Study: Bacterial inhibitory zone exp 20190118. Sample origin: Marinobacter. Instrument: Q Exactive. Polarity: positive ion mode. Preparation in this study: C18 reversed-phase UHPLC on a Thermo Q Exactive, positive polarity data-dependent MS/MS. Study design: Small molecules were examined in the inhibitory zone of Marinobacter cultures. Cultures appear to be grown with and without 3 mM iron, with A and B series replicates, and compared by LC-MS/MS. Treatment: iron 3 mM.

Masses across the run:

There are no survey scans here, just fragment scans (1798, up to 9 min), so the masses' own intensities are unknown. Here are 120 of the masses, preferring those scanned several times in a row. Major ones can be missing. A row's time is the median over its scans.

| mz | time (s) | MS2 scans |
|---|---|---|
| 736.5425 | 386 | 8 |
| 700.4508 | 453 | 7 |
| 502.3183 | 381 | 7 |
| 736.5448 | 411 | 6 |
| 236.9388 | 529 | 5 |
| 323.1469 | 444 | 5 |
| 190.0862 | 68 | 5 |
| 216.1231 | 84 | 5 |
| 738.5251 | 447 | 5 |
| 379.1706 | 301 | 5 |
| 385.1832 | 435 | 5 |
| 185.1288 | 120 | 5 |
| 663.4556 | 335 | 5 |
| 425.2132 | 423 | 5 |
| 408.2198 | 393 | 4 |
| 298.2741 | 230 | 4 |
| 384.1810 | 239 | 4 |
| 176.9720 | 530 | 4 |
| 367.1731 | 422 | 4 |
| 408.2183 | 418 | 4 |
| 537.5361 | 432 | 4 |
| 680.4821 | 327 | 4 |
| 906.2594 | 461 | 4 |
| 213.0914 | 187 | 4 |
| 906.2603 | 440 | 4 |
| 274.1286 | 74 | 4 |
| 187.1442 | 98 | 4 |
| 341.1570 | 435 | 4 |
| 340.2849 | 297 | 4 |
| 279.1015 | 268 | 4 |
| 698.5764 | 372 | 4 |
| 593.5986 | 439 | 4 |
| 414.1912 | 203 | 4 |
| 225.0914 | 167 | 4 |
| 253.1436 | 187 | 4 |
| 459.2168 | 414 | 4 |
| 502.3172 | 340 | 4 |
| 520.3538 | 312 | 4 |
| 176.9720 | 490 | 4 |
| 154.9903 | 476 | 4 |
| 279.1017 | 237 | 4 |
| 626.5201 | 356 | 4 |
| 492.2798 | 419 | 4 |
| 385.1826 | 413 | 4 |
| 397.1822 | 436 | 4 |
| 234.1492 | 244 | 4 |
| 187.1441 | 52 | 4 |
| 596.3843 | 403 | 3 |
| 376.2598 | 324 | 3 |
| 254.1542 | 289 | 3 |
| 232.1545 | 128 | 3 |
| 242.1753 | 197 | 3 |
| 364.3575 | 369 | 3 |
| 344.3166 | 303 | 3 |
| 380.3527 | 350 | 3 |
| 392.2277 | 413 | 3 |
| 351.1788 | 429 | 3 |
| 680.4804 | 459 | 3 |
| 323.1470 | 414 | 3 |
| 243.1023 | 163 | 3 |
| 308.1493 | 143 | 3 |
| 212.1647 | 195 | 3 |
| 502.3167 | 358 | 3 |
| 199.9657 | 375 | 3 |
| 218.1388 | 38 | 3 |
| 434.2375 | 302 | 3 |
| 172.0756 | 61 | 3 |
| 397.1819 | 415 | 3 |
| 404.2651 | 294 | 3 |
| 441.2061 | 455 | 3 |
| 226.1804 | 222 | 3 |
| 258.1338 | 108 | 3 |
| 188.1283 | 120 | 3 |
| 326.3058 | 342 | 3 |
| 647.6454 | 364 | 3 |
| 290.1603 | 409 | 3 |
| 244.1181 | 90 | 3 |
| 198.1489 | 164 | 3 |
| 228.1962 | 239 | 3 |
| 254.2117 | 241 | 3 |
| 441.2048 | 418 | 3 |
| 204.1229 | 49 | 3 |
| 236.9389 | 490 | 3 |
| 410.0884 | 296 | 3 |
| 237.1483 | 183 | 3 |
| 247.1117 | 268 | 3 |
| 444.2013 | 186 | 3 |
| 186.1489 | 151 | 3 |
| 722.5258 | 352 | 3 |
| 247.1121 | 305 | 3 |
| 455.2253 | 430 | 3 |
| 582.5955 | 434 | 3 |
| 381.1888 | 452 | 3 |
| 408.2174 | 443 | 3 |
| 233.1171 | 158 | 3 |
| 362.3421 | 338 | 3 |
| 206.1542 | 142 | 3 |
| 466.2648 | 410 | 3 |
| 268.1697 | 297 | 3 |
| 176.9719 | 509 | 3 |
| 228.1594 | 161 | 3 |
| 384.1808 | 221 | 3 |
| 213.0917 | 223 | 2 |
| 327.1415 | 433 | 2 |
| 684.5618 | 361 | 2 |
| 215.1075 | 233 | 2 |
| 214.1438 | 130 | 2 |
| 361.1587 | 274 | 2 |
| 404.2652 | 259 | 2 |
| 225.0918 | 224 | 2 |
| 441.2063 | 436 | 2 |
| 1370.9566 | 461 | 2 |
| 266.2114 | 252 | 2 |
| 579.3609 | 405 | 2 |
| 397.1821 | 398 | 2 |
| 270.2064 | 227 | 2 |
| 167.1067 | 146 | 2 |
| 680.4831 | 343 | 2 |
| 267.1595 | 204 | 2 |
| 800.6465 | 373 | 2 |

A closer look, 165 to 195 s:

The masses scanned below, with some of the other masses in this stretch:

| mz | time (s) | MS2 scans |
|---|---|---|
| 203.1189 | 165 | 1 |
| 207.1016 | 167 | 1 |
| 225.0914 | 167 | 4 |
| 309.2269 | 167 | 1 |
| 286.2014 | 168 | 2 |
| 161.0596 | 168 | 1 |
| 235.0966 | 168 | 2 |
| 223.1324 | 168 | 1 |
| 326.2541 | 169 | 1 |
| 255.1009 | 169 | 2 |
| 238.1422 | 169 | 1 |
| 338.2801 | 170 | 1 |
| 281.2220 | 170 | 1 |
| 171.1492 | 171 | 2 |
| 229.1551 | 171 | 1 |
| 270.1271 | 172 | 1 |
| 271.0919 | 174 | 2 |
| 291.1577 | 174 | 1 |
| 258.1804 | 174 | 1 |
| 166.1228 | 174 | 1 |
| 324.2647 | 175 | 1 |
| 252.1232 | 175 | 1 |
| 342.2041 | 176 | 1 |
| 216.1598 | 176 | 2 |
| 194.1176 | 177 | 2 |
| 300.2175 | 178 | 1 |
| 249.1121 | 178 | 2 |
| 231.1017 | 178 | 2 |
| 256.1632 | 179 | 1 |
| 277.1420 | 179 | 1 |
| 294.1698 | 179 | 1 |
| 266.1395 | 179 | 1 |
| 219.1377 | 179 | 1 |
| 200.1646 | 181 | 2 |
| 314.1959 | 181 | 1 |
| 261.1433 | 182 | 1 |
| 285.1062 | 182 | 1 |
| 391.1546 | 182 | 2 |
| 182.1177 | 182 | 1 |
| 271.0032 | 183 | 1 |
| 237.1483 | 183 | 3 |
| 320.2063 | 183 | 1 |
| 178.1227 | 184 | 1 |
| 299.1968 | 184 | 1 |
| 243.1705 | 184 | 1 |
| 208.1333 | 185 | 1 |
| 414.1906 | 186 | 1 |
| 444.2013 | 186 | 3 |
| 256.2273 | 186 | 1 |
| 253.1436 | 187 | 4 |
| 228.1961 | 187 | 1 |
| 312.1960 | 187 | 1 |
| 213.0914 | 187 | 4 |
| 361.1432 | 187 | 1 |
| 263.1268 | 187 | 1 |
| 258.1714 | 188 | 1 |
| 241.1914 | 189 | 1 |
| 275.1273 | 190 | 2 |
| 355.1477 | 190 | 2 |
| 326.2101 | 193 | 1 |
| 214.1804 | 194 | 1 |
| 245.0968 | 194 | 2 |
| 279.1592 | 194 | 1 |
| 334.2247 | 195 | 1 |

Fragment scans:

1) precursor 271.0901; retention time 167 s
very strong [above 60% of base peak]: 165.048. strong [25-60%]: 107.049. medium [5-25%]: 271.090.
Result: Likely formula C15H14N2OS ([M+H]+, ion C15H15N2OS+). Confidence 0.97.

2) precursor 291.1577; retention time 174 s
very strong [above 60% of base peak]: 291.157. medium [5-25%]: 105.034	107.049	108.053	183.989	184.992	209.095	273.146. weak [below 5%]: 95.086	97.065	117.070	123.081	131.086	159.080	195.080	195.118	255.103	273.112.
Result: Tentative composition C15H24NaO4+. A better scan would help confirm this. Confidence 0.74.

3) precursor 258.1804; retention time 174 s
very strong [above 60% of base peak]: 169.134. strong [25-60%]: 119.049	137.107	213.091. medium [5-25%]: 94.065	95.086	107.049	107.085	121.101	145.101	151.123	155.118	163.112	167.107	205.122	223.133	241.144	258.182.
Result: By mass alone: 151.123 C9H15N2+, 137.107 C8H13N2+, 107.085 C8H11+, 95.086 C7H11+, 94.065 C6H8N+.

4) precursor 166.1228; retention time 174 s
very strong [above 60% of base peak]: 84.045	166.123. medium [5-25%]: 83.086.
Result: Composition C10H16NO+; not identified further. Confidence 0.98.

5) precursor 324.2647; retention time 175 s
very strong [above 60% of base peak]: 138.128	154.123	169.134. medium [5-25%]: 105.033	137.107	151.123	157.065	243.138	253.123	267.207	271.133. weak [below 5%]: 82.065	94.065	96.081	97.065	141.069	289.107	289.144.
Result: Tentative composition C18H34N3O2+. Confidence 0.62.

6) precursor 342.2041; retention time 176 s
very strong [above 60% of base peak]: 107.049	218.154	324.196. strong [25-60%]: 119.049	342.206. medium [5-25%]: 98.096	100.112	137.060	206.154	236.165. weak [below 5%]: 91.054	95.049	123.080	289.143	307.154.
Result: By mass alone: 100.112 C6H14N+, 98.096 C6H12N+.

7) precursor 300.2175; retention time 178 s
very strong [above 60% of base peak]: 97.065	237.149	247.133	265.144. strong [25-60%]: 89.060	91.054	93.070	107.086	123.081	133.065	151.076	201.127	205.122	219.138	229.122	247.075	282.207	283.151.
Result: Losses from the precursor: H2O to 282.207. Tentative composition C16H30NO4+. Confidence 0.84.

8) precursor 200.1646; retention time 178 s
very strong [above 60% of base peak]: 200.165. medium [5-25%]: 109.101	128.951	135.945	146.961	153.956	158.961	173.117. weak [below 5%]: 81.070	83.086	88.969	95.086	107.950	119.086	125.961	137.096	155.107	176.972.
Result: Losses from the precursor: C2H7N to 155.107, C3H9NO2 to 109.101. Tentative composition C11H22NO2+. The call may need more than this one scan.

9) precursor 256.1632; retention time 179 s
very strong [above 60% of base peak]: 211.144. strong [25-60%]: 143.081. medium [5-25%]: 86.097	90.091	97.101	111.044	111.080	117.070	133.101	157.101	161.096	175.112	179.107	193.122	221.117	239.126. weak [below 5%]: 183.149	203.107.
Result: Likely formula C12H21N3O3 ([M+H]+, ion C12H22N3O3+). Confidence 0.72.

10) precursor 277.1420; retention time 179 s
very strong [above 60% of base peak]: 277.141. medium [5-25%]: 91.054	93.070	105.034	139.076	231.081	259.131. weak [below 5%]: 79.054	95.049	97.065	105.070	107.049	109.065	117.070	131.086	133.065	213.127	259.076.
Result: Losses from the precursor: H2O to 259.131. Tentative composition C14H22NaO4+. Another ion of the same compound would help confirm this. Confidence 0.74.

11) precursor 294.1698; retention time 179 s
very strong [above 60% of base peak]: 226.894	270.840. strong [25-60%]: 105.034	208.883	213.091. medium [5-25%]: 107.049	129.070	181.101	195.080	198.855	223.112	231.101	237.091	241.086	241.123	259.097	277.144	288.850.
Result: Losses from the precursor: NH3 to 277.144. By mass alone: 129.070 C10H9+, 107.049 C7H7O+.

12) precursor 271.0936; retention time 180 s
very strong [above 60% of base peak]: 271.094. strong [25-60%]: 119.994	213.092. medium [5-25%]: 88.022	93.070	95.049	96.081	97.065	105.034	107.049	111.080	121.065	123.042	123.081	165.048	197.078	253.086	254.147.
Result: Likely formula C14H16O4 ([M+Na]+, ion C14H16NaO4+). A better scan would help confirm this. Confidence 0.84.

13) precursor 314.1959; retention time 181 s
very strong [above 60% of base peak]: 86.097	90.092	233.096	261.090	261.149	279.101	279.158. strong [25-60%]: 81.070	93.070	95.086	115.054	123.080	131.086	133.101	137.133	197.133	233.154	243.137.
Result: Losses from the precursor: H2O + NH3 to 279.158. Tentative composition C16H28NO5+. Confidence 0.56.

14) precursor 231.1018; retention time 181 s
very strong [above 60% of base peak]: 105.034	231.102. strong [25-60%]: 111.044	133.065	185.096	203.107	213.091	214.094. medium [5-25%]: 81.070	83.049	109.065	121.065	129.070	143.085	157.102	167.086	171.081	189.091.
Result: Composition C14H15O3+; not identified further. Confidence 1.00.

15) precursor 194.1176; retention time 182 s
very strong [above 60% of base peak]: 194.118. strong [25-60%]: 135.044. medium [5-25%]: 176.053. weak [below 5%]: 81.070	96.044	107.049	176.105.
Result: Composition C11H16NO2+; not identified further. Confidence 1.00.

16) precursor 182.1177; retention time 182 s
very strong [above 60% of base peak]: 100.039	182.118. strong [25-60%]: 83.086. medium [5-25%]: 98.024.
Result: Composition C10H16NO2+; not identified further. Confidence 0.99.

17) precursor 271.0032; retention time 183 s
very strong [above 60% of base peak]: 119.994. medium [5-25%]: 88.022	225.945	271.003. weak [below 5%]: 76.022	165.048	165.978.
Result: Likely formula C10H10N2OS3 ([M+H]+, ion C10H11N2OS3+). Confidence 0.86. Class: Benzothiazoles.

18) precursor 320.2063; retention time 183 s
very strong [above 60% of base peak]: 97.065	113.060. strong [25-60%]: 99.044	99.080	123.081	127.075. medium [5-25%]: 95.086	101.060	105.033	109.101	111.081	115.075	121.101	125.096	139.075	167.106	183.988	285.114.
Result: Likely formula C15H26O6 ([M+NH4]+, ion C15H30NO6+). Confidence 0.95.
Possible structures for C15H26O6 [M+NH4]+ (probability):
- CC1(C)OCC(C2OC(C)(C)OC2C2COC(C)(C)O2)O1, p=21%
- something else, p=79%

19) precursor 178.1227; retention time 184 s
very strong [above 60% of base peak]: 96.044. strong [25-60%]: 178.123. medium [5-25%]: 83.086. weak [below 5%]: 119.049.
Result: Likely formula C11H15NO ([M+H]+, ion C11H16NO+). Confidence 0.75.

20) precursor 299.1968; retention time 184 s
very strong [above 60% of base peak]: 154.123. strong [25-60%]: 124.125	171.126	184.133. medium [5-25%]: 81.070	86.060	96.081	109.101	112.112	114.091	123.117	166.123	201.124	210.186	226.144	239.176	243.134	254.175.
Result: Losses from the precursor: C4H8 to 243.134. Tentative composition C15H27N2O4+. Confidence 0.51.

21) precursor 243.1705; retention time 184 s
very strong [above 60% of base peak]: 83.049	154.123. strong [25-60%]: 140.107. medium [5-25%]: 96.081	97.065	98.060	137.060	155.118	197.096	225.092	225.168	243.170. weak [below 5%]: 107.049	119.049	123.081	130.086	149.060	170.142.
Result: Likely formula C12H22N2O3 ([M+H]+, ion C12H23N2O3+). Confidence 0.84.

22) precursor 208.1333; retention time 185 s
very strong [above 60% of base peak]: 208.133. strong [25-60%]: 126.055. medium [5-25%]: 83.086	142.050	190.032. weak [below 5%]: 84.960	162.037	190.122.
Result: Tentative composition C12H18NO2+. Confidence 0.68.

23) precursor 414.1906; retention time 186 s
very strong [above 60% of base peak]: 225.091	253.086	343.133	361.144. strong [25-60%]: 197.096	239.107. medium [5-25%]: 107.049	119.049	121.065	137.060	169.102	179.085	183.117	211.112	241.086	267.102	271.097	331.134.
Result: Losses from the precursor: C8H13NO5 to 211.112. Tentatively OCc1cc(CO)c(O)c(Cc2cc(Cc3cccc(CO)c3O)ccc2O)c1 or a related isomer (C23H24O6, [M+NH4]+). Confidence 0.51.

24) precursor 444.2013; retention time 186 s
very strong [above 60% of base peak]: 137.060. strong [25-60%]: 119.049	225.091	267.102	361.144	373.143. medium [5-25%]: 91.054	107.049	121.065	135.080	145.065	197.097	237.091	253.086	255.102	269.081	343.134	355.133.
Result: Likely formula C24H26O7 ([M+NH4]+, ion C24H30NO7+). Confidence 0.97.

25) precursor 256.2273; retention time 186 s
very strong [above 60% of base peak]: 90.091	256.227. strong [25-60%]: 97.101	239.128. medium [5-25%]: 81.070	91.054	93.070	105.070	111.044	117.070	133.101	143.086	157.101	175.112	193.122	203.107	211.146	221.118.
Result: Tentative composition C15H30NO2+. Confidence 0.84.

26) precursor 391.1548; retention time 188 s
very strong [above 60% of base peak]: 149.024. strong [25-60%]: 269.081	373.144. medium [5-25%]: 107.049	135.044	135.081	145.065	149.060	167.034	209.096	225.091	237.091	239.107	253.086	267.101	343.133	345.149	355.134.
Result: Comes out with scan 24, and the two masses fit one molecule, C24H26O7, as [M+NH4]+ there and [M+H-2H2O]+ here. The ion is then C24H23O5+.

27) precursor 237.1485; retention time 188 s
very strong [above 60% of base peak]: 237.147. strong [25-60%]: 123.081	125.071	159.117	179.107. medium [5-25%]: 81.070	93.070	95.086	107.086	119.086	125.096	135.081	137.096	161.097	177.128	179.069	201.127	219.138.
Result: Composition C14H21O3+; not identified further. Confidence 1.00.
Possible structures for C14H20O3 [M+H]+ (probability):
- CC(=O)C=C(C)C12OOC(C=C1C)CC2(C)C, p=10%
- something else, p=90%

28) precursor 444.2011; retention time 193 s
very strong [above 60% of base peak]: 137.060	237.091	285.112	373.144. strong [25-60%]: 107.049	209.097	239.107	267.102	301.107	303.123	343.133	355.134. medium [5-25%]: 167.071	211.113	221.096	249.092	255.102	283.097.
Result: Tentatively OCc1cc(CO)c(O)c(Cc2cc(CO)c(O)c(Cc3cccc(CO)c3O)c2)c1 or a related isomer (C24H26O7, [M+NH4]+). Confidence 0.50.

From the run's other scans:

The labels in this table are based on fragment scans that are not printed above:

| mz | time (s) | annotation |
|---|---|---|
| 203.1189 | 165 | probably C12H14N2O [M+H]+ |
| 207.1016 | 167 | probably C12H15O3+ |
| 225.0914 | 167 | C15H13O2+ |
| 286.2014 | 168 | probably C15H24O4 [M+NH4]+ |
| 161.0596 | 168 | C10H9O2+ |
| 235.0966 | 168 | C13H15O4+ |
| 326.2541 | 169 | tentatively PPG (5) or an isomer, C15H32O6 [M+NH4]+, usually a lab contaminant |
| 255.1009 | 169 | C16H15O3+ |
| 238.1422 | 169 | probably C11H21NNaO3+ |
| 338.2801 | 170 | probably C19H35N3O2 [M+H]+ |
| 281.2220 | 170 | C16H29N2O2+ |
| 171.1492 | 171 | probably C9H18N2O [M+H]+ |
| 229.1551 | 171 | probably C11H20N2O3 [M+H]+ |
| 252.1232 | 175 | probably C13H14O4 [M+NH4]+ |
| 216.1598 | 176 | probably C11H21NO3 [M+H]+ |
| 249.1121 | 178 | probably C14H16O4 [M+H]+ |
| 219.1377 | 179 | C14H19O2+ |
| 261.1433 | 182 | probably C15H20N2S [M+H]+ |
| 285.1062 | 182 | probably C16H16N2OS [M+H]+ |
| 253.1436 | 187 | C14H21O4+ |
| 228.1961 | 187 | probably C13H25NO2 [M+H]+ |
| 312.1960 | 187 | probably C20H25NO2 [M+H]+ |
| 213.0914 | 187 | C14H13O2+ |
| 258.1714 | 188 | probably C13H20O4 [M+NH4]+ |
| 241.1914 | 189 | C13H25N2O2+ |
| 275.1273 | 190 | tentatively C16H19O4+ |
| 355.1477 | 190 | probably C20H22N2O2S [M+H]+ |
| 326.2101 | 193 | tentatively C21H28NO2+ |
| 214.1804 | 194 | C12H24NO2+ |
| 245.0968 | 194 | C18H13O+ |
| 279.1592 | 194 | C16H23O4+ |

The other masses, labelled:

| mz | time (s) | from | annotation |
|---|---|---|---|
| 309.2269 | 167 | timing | probably [M+H]+ of the molecule that gives 326.2541 (tentatively PPG (5) or an isomer), usually a lab contaminant |
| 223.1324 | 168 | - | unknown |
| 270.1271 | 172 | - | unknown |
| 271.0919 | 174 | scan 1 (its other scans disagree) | probably C15H14N2OS [M+H]+ |
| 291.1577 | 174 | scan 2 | tentatively C15H24NaO4+ |
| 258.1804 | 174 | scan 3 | unknown |
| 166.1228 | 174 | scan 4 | C10H16NO+ |
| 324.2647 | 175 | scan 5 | tentatively C18H34N3O2+ |
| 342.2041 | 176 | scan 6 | unknown |
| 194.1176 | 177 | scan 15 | C11H16NO2+ |
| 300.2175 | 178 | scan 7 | tentatively C16H30NO4+ |
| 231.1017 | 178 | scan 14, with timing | probably [M+H-H2O]+ of the molecule that gives 249.1121 (C14H16O4) |
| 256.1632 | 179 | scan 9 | probably C12H21N3O3 [M+H]+ |
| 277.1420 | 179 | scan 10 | tentatively C14H22NaO4+ |
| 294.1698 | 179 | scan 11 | unknown |
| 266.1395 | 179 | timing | probably [M+NH4]+ of the molecule that gives 249.1121 (C14H16O4) |
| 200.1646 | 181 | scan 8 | tentatively C11H22NO2+ |
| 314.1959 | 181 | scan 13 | tentatively C16H28NO5+ |
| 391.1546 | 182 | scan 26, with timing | probably [M+H-2H2O]+ of the molecule that gives 444.2013 (C24H26O7) |
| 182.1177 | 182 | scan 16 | C10H16NO2+ |
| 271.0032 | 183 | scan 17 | probably C10H10N2OS3 [M+H]+ |
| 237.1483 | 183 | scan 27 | C14H21O3+ |
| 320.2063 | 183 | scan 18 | probably C15H26O6 [M+NH4]+ |
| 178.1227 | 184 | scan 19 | probably C11H15NO [M+H]+ |
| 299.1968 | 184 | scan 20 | tentatively C15H27N2O4+ |
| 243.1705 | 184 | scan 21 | probably C12H22N2O3 [M+H]+ |
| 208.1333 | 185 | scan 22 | tentatively C12H18NO2+ |
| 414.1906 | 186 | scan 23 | tentatively OCc1cc(CO)c(O)c(Cc2cc(Cc3cccc(CO)c3O)ccc2O)c1 or an isomer, C23H24O6 [M+NH4]+ |
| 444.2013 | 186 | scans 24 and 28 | tentatively OCc1cc(CO)c(O)c(Cc2cc(CO)c(O)c(Cc3cccc(CO)c3O)c2)c1 or an isomer, C24H26O7 [M+NH4]+ |
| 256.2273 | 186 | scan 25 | tentatively C15H30NO2+ |
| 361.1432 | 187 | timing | probably [M+H-2H2O]+ of the molecule that gives 414.1906 (C23H24O6) |
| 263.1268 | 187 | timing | probably [M+Na]+ of the molecule that gives 258.1714 (C13H20O4) |
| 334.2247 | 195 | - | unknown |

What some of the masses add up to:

- At 169 s, 2 masses probably come from one molecule, tentatively PPG (5) or an isomer (C15H32O6), usually a lab contaminant: 326.2541 [M+NH4]+ and 309.2269 [M+H]+.
- At 178 s, 3 masses probably come from one molecule, C14H16O4: 249.1121 [M+H]+, 266.1395 [M+NH4]+ and 231.1017 [M+H-H2O]+.
- At 186 s, 2 masses probably come from one molecule, tentatively OCc1cc(CO)c(O)c(Cc2cc(Cc3cccc(CO)c3O)ccc2O)c1 or an isomer (C23H24O6): 414.1906 [M+NH4]+ and 361.1432 [M+H-2H2O]+.
- At 186 s, 2 masses probably come from one molecule, tentatively OCc1cc(CO)c(O)c(Cc2cc(CO)c(O)c(Cc3cccc(CO)c3O)c2)c1 or an isomer (C24H26O7): 444.2013 [M+NH4]+ and 391.1546 [M+H-2H2O]+.
- At 188 s, 2 masses probably come from one molecule, C13H20O4: 258.1714 [M+NH4]+ and 263.1268 [M+Na]+.